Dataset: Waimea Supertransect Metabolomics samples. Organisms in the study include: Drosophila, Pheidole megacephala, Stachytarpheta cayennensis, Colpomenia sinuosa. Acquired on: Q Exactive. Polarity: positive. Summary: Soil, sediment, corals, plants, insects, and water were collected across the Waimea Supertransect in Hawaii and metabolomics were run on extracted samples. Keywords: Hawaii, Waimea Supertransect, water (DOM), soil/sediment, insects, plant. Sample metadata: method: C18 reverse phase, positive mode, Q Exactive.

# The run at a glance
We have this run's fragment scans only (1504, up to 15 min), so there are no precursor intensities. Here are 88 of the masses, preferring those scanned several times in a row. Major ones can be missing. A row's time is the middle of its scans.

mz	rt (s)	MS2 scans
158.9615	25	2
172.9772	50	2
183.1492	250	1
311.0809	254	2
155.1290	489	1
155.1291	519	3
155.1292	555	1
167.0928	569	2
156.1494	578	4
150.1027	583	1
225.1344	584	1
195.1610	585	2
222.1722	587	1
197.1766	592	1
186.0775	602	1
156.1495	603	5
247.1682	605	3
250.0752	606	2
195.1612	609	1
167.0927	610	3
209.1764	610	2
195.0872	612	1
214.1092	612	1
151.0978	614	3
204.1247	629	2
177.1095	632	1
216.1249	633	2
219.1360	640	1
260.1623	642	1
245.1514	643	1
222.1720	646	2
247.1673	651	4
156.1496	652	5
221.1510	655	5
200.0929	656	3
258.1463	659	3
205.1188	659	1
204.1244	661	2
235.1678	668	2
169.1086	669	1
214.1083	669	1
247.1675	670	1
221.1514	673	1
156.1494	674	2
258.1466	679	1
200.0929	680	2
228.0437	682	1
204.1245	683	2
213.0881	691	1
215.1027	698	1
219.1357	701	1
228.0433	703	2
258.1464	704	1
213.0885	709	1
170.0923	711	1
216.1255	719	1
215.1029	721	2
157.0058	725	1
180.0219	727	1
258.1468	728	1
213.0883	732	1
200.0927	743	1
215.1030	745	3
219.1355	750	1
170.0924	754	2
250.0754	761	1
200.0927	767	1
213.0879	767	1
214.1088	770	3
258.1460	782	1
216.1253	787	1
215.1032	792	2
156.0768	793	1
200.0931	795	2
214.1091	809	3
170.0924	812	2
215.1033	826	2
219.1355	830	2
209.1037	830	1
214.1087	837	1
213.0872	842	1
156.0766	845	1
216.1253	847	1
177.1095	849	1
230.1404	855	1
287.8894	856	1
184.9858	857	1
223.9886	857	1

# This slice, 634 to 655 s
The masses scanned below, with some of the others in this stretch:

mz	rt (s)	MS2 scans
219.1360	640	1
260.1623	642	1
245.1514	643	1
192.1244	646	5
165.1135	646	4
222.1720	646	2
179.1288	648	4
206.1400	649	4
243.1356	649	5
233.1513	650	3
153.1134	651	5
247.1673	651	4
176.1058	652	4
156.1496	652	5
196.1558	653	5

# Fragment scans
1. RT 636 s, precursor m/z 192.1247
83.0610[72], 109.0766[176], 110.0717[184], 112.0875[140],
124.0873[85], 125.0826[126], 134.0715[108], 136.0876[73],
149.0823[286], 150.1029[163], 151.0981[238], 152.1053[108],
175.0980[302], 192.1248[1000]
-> Losses from the precursor: NH3 to 175.0980. Small ions: 151.0981 C6H15O4+, 149.0823 C6H13O4+, 112.0875 C5H10N3+, 109.0766 C6H9N2+, 83.0610 C4H7N2+. Tentative formulas, best first: C8H18NO4+ 0.36. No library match.

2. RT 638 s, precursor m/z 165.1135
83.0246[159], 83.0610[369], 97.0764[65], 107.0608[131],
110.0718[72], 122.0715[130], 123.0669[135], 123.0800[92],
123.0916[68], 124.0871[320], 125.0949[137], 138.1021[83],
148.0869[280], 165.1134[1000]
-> Possibly a dimer of the ion at 83.0610. Losses from the precursor: NH3 to 148.0869, HCN to 138.1021, C3H6 to 123.0669. Small ions: 110.0718 C5H8N3+, 97.0764 C5H9N2+, 83.0610 C4H7N2+. Commonly read as 110.0718 (histidine immonium), though other structures fit. No confident formula. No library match.

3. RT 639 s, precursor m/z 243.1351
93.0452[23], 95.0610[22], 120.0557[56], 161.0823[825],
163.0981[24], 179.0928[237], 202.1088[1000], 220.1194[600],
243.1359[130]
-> Tentative composition C10H16N6Na+. Another ion of the same compound would help confirm this.

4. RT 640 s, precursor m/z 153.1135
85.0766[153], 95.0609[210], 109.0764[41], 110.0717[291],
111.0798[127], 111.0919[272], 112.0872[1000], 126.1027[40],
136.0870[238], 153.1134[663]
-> Small ions: 95.0609 C5H7N2+, 85.0766 C4H9N2+. No confident formula. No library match.

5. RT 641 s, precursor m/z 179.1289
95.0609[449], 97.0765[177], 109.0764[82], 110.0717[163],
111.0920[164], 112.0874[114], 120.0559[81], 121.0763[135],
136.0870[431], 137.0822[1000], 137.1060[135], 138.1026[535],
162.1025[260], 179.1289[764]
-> Losses from the precursor: NH3 to 162.1025, C3H6 to 137.0822. Small ions: 137.0822 C5H13O4+, 112.0874 C5H10N3+, 97.0765 C5H9N2+, 95.0609 C5H7N2+. No confident formula. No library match.

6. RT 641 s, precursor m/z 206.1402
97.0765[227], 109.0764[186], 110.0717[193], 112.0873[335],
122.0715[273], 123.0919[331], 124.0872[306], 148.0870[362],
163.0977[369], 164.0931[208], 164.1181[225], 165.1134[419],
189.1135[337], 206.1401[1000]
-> Losses from the precursor: NH3 to 189.1135, C3H6 to 164.0931. Small ions: 165.1134 C7H17O4+, 164.0931 C6H14NO4+, 163.0977 C7H15O4+, 110.0717 C5H8N3+, 97.0765 C5H9N2+. Commonly read as 110.0717 (histidine immonium), though other structures fit. No confident formula. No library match.

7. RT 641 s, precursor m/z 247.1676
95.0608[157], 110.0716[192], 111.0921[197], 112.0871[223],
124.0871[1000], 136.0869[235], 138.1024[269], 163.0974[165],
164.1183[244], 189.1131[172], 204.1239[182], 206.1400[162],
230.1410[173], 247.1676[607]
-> Tentative composition C12H19N6+. A better scan would help confirm this.
Peak formulas, by exact mass:
95.0608: C5H7N2+
110.0716: C5H8N3+
111.0921: C6H11N2+
112.0871: C5H10N3+
230.1410: C12H16N5+ (NH3 lost)
247.1676: C12H19N6+ (precursor)

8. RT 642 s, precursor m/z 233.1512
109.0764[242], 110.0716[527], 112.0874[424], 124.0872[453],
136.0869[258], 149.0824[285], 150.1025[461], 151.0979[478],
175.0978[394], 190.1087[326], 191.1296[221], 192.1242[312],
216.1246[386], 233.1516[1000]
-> Losses from the precursor: NH3 to 216.1246. Small ions: 151.0979 C6H15O4+, 149.0824 C6H13O4+. No confident formula. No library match.

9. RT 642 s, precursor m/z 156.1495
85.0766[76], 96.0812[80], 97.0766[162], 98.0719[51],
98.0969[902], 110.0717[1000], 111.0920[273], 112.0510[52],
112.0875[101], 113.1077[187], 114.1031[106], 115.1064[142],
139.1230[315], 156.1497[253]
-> C8H18N3+; most likely C8H17N3 as [M+H]+. No structure assigned.
Peak formulas, by exact mass:
85.0766: C4H9N2+ (C4H9N lost)
96.0812: C6H10N+ (C2H8N2 lost)
97.0766: C5H9N2+ (C3H9N lost)
98.0719: C4H8N3+ (C4H10 lost)
98.0969: C6H12N+ (C2H6N2 lost)
111.0920: C6H11N2+ (C2H7N lost)
112.0875: C5H10N3+ (C3H8 lost)
113.1077: C6H13N2+ (C2H5N lost)
114.1031: C5H12N3+ (C3H6 lost)
156.1497: C8H18N3+ (precursor)

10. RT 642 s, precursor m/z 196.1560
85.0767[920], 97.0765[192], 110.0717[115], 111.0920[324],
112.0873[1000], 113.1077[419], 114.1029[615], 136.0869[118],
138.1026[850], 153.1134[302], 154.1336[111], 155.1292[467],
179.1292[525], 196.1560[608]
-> Tentative composition C9H18N5+.
Peak formulas, by exact mass:
85.0767: C4H9N2+
97.0765: C5H9N2+ (C4H9N3 lost)
110.0717: C5H8N3+ (C4H10N2 lost)
111.0920: C6H11N2+ (C3H7N3 lost)
112.0873: C5H10N3+ (C4H8N2 lost)
113.1077: C6H13N2+ (C3H5N3 lost)
114.1029: C5H12N3+ (C4H6N2 lost)
196.1560: C9H18N5+ (precursor)

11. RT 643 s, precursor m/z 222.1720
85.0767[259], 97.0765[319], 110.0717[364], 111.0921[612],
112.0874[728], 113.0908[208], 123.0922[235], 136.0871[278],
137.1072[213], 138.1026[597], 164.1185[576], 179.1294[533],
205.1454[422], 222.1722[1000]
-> Tentative composition C11H20N5+. Another ion of the same compound would help confirm this.
Peak formulas, by exact mass:
85.0767: C4H9N2+
97.0765: C5H9N2+
110.0717: C5H8N3+
111.0921: C6H11N2+
112.0874: C5H10N3+
123.0922: C7H11N2+ (C4H9N3 lost)
222.1722: C11H20N5+ (precursor)

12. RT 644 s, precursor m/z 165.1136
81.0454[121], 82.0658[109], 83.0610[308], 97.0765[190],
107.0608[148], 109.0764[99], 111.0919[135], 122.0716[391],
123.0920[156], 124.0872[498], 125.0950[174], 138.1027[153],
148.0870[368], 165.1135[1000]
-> Possibly a dimer of the ion at 83.0610. Losses from the precursor: NH3 to 148.0870, HCN to 138.1027. Small ions: 97.0765 C5H9N2+, 83.0610 C4H7N2+, 82.0658 C5H8N+, 81.0454 C4H5N2+. No confident formula. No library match.

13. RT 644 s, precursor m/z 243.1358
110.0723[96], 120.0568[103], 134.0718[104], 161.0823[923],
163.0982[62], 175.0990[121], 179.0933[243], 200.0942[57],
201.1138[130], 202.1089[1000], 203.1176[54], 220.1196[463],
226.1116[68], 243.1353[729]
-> Small ions: 163.0982 C7H15O4+, 161.0823 C7H13O4+, 110.0723 C5H8N3+. No confident formula. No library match.

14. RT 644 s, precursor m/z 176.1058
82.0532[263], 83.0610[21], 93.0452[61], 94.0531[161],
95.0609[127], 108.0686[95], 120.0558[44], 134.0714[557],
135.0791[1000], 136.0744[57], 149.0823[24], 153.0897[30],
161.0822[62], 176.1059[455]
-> Small ions: 161.0822 C7H13O4+. No confident formula. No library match.

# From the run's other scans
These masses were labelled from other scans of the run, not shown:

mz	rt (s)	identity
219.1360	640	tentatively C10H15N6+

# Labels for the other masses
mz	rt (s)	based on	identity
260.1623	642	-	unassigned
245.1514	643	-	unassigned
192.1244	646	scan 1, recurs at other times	unassigned (perhaps background, or a peak's tail)
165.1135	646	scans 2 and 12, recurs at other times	unassigned (perhaps background, or a peak's tail)
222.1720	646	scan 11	tentatively C11H20N5+
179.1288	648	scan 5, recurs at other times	unassigned (perhaps background, or a peak's tail)
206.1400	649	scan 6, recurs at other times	unassigned (perhaps background, or a peak's tail)
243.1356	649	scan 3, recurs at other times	tentatively C10H16N6Na+ (perhaps background, or a peak's tail)
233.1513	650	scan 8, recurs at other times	unassigned (perhaps background, or a peak's tail)
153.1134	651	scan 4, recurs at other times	unassigned (perhaps background, or a peak's tail)
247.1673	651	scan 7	tentatively C12H19N6+
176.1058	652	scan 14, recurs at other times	unassigned (perhaps background, or a peak's tail)
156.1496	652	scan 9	probably C8H17N3 [M+H]+
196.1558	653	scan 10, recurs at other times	tentatively C9H18N5+ (perhaps background, or a peak's tail)